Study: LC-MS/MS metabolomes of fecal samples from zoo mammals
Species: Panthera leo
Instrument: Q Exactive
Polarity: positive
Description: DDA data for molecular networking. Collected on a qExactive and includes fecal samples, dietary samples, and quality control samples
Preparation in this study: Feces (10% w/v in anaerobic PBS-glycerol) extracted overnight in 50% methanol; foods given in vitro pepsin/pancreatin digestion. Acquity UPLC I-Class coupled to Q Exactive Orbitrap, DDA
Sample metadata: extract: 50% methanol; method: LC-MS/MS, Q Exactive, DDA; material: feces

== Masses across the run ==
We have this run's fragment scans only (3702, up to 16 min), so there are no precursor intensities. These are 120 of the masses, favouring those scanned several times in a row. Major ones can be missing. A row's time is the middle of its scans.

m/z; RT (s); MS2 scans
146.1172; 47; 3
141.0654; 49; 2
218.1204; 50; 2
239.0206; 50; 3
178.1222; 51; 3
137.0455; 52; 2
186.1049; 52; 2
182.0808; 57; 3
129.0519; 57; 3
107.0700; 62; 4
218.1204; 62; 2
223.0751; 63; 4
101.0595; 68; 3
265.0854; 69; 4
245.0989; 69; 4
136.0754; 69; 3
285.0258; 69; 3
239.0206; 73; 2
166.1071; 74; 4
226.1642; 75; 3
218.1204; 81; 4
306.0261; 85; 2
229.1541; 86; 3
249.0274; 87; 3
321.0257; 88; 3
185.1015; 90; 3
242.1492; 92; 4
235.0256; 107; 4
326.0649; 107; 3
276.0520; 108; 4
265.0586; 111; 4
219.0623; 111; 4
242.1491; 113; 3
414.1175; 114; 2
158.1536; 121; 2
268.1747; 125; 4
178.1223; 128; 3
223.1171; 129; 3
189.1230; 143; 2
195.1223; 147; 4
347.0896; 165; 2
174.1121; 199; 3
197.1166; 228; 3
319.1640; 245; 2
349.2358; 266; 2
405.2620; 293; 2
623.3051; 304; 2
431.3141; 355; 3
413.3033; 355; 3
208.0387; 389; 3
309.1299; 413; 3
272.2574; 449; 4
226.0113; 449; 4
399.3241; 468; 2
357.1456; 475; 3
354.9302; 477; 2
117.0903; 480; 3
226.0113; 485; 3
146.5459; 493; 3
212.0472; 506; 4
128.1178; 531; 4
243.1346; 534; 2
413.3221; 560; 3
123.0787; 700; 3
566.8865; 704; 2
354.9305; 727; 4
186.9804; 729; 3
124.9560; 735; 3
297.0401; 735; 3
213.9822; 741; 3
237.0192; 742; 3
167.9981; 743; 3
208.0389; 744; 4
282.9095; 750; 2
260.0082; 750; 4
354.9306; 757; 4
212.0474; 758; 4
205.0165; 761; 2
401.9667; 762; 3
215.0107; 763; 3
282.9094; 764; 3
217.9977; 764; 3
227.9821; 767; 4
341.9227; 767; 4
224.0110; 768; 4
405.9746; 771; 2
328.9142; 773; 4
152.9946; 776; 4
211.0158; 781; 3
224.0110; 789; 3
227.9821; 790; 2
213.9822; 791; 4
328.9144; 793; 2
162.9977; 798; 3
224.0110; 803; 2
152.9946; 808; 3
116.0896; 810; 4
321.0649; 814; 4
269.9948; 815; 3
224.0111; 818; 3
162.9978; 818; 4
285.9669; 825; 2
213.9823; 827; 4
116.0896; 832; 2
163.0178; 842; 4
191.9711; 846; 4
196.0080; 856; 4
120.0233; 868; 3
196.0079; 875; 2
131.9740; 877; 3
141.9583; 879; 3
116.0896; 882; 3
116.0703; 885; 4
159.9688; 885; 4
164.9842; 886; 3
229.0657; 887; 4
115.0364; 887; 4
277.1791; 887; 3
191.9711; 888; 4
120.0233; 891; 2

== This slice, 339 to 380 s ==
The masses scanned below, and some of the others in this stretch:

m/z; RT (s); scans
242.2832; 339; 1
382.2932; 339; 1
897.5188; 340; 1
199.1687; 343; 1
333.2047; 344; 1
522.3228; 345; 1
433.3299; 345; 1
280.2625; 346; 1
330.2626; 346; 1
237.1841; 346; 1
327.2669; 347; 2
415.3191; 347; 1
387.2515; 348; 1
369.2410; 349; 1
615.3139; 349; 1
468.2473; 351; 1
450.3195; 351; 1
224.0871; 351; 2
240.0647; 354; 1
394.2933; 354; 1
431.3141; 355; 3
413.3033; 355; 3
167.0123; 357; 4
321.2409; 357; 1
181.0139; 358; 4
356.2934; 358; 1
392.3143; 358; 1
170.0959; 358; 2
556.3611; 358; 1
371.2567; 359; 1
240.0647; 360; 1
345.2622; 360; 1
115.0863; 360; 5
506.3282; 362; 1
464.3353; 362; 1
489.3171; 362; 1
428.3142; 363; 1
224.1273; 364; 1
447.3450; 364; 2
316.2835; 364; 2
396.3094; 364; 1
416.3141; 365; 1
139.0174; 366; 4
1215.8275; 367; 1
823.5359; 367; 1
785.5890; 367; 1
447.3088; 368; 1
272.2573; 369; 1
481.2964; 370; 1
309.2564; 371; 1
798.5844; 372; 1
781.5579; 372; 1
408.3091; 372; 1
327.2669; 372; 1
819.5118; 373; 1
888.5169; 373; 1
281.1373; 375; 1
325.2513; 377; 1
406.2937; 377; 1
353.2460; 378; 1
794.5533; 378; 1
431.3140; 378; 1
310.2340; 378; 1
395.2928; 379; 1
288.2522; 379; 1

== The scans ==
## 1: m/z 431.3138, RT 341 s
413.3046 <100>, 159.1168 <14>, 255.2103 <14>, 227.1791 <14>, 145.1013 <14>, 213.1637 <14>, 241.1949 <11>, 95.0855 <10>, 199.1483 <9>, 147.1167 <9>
Assigned ions: 413.3046 C27H41O3+, 255.2103 C19H27+, 227.1791 C17H23+, 159.1168 C12H15+. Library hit: CC(CCCC(CO)C(=O)O)C1CCC2C3C(O)CC4CC(O)CCC4(C)C3CC(O)C12C; C27H46O6; [M+H-2H2O]+.

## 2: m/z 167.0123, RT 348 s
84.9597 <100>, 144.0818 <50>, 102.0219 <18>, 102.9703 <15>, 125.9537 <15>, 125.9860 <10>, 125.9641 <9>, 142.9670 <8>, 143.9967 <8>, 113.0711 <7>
Likely calcium adduct ion: CaC5H7N2O2+.

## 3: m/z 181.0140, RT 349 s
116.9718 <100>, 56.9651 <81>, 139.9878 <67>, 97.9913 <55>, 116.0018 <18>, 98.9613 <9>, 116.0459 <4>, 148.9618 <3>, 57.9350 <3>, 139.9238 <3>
Reads as inorganic or metal-containing ion.

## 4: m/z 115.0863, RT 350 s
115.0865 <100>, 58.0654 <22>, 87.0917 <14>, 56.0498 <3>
Losses from the precursor: CO to 87.0917. Fragments: 87.0917 C4H11N2+, 58.0654 C3H8N+, 56.0498 C3H6N+. Tentatively 1,3-Dimethyl-2-imidazolidinone, CN1CCN(C)C1=O (C5H10N2O, [M+H]+).
Structure candidates for C5H10N2O [M+H]+, most likely first:
1,3-Dimethyl-2-imidazolidinone, CN1CCN(C)C1=O, p=68%
1-methylpiperazin-2-one, CN1CCNCC1=O, p=7%
none of these, p=25%

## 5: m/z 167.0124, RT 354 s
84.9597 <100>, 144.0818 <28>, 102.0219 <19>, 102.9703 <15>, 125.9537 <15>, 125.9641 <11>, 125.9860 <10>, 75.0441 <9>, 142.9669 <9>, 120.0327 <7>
Likely calcium adduct ion: CaC5H7N2O2+.

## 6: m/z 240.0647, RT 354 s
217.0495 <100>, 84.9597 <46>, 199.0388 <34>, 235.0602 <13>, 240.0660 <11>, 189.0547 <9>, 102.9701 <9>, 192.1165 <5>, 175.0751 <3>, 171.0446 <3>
Likely calcium adduct ion: CaC8H14N3O3+.

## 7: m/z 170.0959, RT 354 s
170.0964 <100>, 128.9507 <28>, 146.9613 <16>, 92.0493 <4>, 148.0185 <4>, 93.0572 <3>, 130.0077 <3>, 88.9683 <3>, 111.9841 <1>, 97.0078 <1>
Losses from the precursor: C6H6 to 92.0493. Ion formula probably C12H12N+.

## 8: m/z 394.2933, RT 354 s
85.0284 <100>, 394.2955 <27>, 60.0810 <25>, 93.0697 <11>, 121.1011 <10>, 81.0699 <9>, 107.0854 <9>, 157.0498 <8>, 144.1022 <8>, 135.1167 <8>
Fragments: 85.0284 C4H5O2+, 60.0810 C3H10N+. Composition C23H40NO4+; not identified further.

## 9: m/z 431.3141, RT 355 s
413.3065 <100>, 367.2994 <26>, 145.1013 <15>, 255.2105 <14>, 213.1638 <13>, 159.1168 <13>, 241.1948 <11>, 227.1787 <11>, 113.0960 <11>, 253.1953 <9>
Losses from the precursor: CH2O2 + H2O to 367.2994. Assigned ions: 367.2994 C26H39O+, 255.2105 C19H27+, 241.1948 C18H25+, 213.1638 C16H21+, 159.1168 C12H15+, 145.1013 C11H13+. Composition C27H43O4+; not identified further.

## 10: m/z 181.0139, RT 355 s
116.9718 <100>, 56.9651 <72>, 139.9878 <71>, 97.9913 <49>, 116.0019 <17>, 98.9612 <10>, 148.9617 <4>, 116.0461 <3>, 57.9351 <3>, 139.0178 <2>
Reads as inorganic or metal-containing ion.

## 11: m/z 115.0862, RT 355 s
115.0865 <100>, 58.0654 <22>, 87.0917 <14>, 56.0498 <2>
Losses from the precursor: CO to 87.0917. Fragment formulas: 87.0917 C4H11N2+, 58.0654 C3H8N+, 56.0498 C3H6N+. Tentatively 1,3-Dimethyl-2-imidazolidinone, CN1CCN(C)C1=O (C5H10N2O, [M+H]+).
Structure candidates for C5H10N2O [M+H]+, most likely first:
1,3-Dimethyl-2-imidazolidinone, CN1CCN(C)C1=O, p=68%
1-methylpiperazin-2-one, CN1CCNCC1=O, p=7%
none of these, p=25%

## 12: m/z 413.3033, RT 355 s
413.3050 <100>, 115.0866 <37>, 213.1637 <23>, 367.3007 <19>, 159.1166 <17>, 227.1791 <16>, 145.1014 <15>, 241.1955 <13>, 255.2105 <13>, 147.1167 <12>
Fragments: 227.1791 C17H23+, 213.1637 C16H21+, 159.1166 C12H15+. Ion formula probably C27H41O3+.

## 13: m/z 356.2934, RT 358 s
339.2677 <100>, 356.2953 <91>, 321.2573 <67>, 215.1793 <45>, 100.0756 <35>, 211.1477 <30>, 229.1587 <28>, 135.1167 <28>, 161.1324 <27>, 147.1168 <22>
Peaks explained: 339.2677 C24H35O+, 321.2573 C24H33+, 215.1793 C16H23+. Composition C24H38NO+; not identified further.

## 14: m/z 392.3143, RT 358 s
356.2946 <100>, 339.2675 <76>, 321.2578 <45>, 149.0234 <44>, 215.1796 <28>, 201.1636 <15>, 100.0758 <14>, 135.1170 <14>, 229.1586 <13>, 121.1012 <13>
Fragments: 356.2946 C24H38NO+, 339.2675 C24H35O+, 321.2578 C24H33+, 149.0234 C8H5O3+. Composition C24H42NO3+; not identified further.

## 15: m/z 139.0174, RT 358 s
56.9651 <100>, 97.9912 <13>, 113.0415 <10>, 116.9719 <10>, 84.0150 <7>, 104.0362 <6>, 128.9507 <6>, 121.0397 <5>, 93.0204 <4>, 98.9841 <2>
Likely calcium adduct ion: CaC4H7N2O+.

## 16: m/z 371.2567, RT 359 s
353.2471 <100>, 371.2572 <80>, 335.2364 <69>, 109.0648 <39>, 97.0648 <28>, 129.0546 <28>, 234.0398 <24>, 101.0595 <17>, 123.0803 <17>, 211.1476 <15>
Losses from the precursor: H2O to 353.2471, 2 H2O to 335.2364. Composition C24H35O3+; not identified further. This scan alone may not settle the call.

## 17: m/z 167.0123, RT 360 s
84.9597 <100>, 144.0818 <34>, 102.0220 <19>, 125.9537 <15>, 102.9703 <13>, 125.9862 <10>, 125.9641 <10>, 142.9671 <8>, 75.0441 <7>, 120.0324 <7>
Likely calcium adduct ion: CaC5H7N2O2+.

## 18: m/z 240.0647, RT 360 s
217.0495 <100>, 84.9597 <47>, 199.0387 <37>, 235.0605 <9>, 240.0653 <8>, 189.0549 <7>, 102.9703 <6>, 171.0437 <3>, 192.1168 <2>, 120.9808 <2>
Likely calcium adduct ion: CaC8H14N3O3+.

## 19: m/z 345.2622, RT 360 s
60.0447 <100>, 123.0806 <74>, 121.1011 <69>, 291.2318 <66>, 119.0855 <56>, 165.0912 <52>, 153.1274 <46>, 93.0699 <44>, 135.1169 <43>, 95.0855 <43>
Losses from the precursor: 3 H2O to 291.2318. Fragments: 123.0806 C8H11O+, 121.1011 C9H13+. Ion formula probably C19H37O5+.

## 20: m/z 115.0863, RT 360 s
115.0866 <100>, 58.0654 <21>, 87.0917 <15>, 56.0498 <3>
Losses from the precursor: CO to 87.0917. Fragment formulas: 87.0917 C4H11N2+, 58.0654 C3H8N+, 56.0498 C3H6N+. C5H11N2O+; most likely C5H10N2O as [M+H]+. No structure assigned.
Structure candidates for C5H10N2O [M+H]+, most likely first:
1,3-Dimethyl-2-imidazolidinone, CN1CCN(C)C1=O, p=34%
1-methylpiperazin-2-one, CN1CCNCC1=O, p=7%
none of these, p=59%

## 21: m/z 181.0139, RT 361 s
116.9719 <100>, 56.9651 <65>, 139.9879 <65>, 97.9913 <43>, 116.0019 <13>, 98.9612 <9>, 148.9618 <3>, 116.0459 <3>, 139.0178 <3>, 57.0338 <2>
Reads as inorganic or metal-containing ion.

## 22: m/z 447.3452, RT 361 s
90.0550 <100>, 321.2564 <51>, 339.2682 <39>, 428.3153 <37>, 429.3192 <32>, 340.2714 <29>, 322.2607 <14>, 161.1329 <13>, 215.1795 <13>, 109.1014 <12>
Ion formula probably C28H47O4+. This scan alone may not settle the call. Some main peaks are unassigned, so the spectrum may be mixed.

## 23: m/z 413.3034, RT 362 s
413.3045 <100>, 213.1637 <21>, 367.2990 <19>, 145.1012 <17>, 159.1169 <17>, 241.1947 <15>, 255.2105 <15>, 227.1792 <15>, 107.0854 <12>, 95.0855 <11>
Fragment formulas: 367.2990 C26H39O+, 213.1637 C16H21+, 145.1012 C11H13+. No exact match. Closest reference: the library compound, CC(C=CC(=O)O)C1CCC2C3CCC4CC(O)CCC4(C)C3CC(O)C12C ([M+H-2H2O]+ 355.2632), shifted by +58.0419 (+C3H6O). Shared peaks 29, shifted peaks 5. Ion formula C27H41O3+. The scaffold is a hypothesis.

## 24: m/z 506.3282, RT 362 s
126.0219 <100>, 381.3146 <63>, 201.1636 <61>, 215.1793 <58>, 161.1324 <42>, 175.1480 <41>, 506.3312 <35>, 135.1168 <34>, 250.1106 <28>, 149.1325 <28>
Peaks explained: 381.3146 C27H41O+, 201.1636 C15H21+, 126.0219 C2H8NO3S+. Tentatively 3alpha,7alpha-dihydroxy-5beta-cholestan-26-oyl taurine, CC(CCCC(C)C1CCC2C3C(O)CC4CC(O)CCC4(C)C3CCC12C)C(=O)NCCS(=O)(=O)O or a related isomer (C29H51NO6S, [M+H-2H2O]+).
Structure candidates for C29H51NO6S [M+H-2H2O]+, most likely first:
3alpha,7alpha-dihydroxy-5beta-cholestan-26-oyl taurine, CC(CCCC(C)C1CCC2C3C(O)CC4CC(O)CCC4(C)C3CCC12C)C(=O)NCCS(=O)(=O)O, p=48%
none of these, p=52%

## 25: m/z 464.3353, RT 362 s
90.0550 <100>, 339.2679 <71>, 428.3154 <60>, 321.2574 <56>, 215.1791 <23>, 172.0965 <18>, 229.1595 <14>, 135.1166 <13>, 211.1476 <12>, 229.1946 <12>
Assigned product ions: 339.2679 C24H35O+, 90.0550 C3H8NO2+. Putatively Ala-DCA (C27H45NO5, [M+H]+): CC(NC(=O)CCC(C)C1CCC2C3CCC4CC(O)CCC4(C)C3CC(O)C12C)C(=O)O Ambiguous: Alanine conjugated chenodeoxycholic acid (CC(NC(=O)CCC(C)C1CCC2C3C(O)CC4CC(O)CCC4(C)C3CCC12C)C(=O)O) fits too.

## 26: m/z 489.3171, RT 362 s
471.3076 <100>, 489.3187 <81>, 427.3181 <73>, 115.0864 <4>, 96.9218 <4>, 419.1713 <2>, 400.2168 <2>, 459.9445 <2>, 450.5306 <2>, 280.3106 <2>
Losses from the precursor: H2O to 471.3076. Peaks explained: 471.3076 C27H44NaO5+, 427.3181 C26H44NaO3+. Ion formula probably C27H46NaO6+.

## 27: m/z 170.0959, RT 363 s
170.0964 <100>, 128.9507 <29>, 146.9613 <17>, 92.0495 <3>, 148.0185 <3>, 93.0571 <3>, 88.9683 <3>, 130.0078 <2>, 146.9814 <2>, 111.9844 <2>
Losses from the precursor: C6H6 to 92.0495. Ion formula probably C12H12N+.

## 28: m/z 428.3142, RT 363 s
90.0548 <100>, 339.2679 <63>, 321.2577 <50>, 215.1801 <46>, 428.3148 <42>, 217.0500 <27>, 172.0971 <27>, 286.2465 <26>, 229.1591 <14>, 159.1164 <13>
Appears at about the same time as scan 25, and together they fit one molecule, C27H45NO5, as [M+H]+ there and [M+H-2H2O]+ here. So this ion is probably C27H42NO3+.

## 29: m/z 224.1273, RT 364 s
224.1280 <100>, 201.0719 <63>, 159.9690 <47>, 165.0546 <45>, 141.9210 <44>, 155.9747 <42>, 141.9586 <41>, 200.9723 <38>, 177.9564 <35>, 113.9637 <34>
Losses from the precursor: C3H9N to 165.0546. Ion formula probably C12H18NO3+. This scan alone may not settle the call. Some main peaks are unassigned, so the spectrum may be mixed.

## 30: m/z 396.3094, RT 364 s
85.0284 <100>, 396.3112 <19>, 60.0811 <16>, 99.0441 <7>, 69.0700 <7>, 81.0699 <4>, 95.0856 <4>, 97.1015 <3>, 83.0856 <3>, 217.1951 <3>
Fragment formulas: 99.0441 C5H7O2+, 85.0284 C4H5O2+, 69.0700 C5H9+, 60.0811 C3H10N+. Composition C23H42NO4+; not identified further. Class: Fatty Acyls.

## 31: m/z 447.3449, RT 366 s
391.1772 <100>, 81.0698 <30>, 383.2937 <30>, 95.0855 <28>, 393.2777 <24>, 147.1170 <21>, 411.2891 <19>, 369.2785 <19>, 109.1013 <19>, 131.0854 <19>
Ion formula probably C28H47O4+. This scan alone may not settle the call.

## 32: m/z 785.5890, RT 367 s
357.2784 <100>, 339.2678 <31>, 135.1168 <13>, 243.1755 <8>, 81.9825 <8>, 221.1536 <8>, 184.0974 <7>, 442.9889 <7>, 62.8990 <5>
Assigned ions: 357.2784 C24H37O2+, 339.2678 C24H35O+, 221.1536 C14H21O2+, 135.1168 C10H15+. Composition C48H81O8+; not identified further.

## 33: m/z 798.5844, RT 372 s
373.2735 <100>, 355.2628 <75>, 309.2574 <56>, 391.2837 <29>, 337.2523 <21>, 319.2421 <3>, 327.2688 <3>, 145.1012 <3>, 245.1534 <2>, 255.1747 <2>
[2M+NH4]+ of C24H38O4; probably 12-Ketolithocholic acid, CC(CCC(=O)O)C1CCC2C3CCC4CC(O)CCC4(C)C3CC(=O)C12C or a near isomer. Class: Steroids and steroid derivatives. This ion alone may not settle the call.

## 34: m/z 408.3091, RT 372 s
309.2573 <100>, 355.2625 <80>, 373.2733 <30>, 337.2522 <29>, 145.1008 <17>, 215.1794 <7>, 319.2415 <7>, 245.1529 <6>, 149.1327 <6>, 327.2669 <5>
Comes out with scan 33, and the two masses fit one molecule, C24H38O4, as [2M+NH4]+ there and [M+NH4]+ here. Losses from the precursor: H2O + NH3 to 373.2733. Fragments: 373.2733 C24H37O3+, 355.2625 C24H35O2+, 309.2573 C23H33+. Tentatively 12-Ketolithocholic acid, CC(CCC(=O)O)C1CCC2C3CCC4CC(O)CCC4(C)C3CC(=O)C12C (C24H38O4, [M+NH4]+).
Structure candidates for C24H38O4 [M+NH4]+, most likely first:
12-Ketolithocholic acid, CC(CCC(=O)O)C1CCC2C3CCC4CC(O)CCC4(C)C3CC(=O)C12C, p=56%
7beta-Hydroxy-12-oxo-5beta-cholan-24-oic Acid, CC(CCC(=O)O)C1CCC2C3C(O)CC4CCCCC4(C)C3CC(=O)C12C, p=7%
3a,7k-chenodeoxy-cholic-acid, CC(CCC(=O)O)C1CCC2C3C(=O)CC4CC(O)CCC4(C)C3CCC12C, p=6%
none of these, p=31%

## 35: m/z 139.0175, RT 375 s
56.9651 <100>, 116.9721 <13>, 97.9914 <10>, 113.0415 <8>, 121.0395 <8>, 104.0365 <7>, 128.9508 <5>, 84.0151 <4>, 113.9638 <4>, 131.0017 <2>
Likely calcium adduct ion: CaC4H7N2O+.

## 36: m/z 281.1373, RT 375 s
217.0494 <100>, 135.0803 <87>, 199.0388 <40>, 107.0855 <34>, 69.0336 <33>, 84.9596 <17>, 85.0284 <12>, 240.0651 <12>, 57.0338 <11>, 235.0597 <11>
Losses from the precursor: C6H10O4 to 135.0803. Assigned product ions: 135.0803 C9H11O+, 107.0855 C8H11+. Composition C15H21O5+; not identified further.

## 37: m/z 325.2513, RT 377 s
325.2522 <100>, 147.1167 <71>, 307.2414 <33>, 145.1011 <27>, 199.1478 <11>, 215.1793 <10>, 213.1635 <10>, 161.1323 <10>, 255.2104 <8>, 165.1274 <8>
Peaks explained: 307.2414 C23H31+, 199.1478 C15H19+, 147.1167 C11H15+, 145.1011 C11H13+. Composition C23H33O+; not identified further.

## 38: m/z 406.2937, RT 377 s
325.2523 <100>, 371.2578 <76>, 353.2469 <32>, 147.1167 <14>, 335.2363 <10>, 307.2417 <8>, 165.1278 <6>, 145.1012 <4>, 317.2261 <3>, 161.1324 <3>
Composition C24H40NO4+; not identified further.

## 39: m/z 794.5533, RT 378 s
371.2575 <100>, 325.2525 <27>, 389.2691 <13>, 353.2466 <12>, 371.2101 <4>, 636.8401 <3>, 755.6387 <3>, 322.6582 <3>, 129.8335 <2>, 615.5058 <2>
Tentatively 3,12-Diketocholanic acid, CC(CCC(=O)O)C1CCC2C3CCC4CC(=O)CCC4(C)C3CC(=O)C12C (C24H36O4, [2M+NH4]+). Class: Steroids and steroid derivatives. This ion alone may not settle the call.

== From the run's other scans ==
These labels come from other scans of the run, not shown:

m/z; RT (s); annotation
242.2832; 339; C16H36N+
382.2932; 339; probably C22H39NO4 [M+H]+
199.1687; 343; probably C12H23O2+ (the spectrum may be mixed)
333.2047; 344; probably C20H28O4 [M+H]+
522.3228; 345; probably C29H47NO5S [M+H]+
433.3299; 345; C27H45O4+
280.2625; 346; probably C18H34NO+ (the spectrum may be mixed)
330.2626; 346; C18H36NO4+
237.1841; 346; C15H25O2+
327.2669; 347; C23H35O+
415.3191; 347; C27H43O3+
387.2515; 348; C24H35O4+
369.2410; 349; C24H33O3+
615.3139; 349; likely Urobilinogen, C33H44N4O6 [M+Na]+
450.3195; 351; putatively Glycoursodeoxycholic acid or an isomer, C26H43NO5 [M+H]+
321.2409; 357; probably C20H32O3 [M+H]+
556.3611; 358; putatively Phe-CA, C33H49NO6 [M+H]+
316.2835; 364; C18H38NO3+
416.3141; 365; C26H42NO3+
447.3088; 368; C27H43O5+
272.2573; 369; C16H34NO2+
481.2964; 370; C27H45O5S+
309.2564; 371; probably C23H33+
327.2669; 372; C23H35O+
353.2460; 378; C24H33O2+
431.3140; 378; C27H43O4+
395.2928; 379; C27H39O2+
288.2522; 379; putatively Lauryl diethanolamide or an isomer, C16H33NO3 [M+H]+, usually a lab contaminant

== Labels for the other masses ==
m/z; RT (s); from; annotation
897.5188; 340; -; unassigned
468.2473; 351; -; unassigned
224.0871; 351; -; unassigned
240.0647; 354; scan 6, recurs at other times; probably a calcium adduct ion (perhaps background, or a peak's tail)
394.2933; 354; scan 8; C23H40NO4+
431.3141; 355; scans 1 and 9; putatively CC(CCCC(CO)C(=O)O)C1CCC2C3C(O)CC4CC(O)CCC4(C)C3CC(O)C12C, C27H46O6 [M+H-2H2O]+
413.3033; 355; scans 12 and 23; tentatively C27H41O3+
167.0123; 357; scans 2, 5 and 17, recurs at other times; probably a calcium adduct ion (perhaps background, or a peak's tail)
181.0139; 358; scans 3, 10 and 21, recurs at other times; probably an inorganic or metal-containing ion (perhaps background, or a peak's tail)
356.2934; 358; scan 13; C24H38NO+
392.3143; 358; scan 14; C24H42NO3+
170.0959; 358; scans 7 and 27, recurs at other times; tentatively C12H12N+ (perhaps background, or a peak's tail)
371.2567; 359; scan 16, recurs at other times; probably C24H35O3+ (perhaps background, or a peak's tail)
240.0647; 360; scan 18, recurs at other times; probably a calcium adduct ion (perhaps background, or a peak's tail)
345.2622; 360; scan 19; tentatively C19H37O5+
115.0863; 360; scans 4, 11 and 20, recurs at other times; tentatively 1,3-Dimethyl-2-imidazolidinone, C5H10N2O [M+H]+ (perhaps background, or a peak's tail)
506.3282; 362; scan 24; tentatively 3alpha,7alpha-dihydroxy-5beta-cholestan-26-oyl taurine or an isomer, C29H51NO6S [M+H-2H2O]+
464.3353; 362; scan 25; putatively Ala-DCA or an isomer, C27H45NO5 [M+H]+
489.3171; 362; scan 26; tentatively C27H46NaO6+
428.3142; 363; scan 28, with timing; probably [M+H-2H2O]+ of the molecule that gives 464.3353 (putatively Ala-DCA or an isomer)
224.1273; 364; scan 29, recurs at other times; tentatively C12H18NO3+ (the spectrum may be mixed) (perhaps background, or a peak's tail)
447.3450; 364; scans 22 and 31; tentatively C28H47O4+ (the spectrum may be mixed)
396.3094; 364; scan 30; C23H42NO4+
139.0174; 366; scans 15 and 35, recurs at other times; probably a calcium adduct ion (perhaps background, or a peak's tail)
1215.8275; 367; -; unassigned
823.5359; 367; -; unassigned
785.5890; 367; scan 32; C48H81O8+
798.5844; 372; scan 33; likely 12-Ketolithocholic acid or an isomer, C24H38O4 [2M+NH4]+
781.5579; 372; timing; probably [2M+H]+ of the molecule that gives 798.5844 (likely 12-Ketolithocholic acid or an isomer)
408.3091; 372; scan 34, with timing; probably [M+NH4]+ of the molecule that gives 798.5844 (likely 12-Ketolithocholic acid or an isomer)
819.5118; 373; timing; probably [2M+K]+ of the molecule that gives 798.5844 (likely 12-Ketolithocholic acid or an isomer)
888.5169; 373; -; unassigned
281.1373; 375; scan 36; C15H21O5+
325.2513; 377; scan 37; C23H33O+
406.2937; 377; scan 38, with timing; probably [M+NH4]+ of the molecule that gives 794.5533 (tentatively 3,12-Diketocholanic acid)
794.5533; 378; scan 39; tentatively 3,12-Diketocholanic acid, C24H36O4 [2M+NH4]+
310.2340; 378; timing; probably [M+Na]+ of the molecule that gives 288.2522 (putatively Lauryl diethanolamide or an isomer), usually a lab contaminant

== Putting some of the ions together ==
- At 362 s, 2 masses probably come from one molecule, putatively Ala-DCA or an isomer (C27H45NO5): 464.3353 [M+H]+ and 428.3142 [M+H-2H2O]+.
- At 372 s, 4 masses probably come from one molecule, likely 12-Ketolithocholic acid or an isomer (C24H38O4): 798.5844 [2M+NH4]+, 408.3091 [M+NH4]+, 781.5579 [2M+H]+ and 819.5118 [2M+K]+.
- At 378 s, 2 masses probably come from one molecule, tentatively 3,12-Diketocholanic acid (C24H36O4): 794.5533 [2M+NH4]+ and 406.2937 [M+NH4]+.
- At 379 s, 2 masses probably come from one molecule, putatively Lauryl diethanolamide or an isomer (C16H33NO3), usually a lab contaminant: 288.2522 [M+H]+ and 310.2340 [M+Na]+.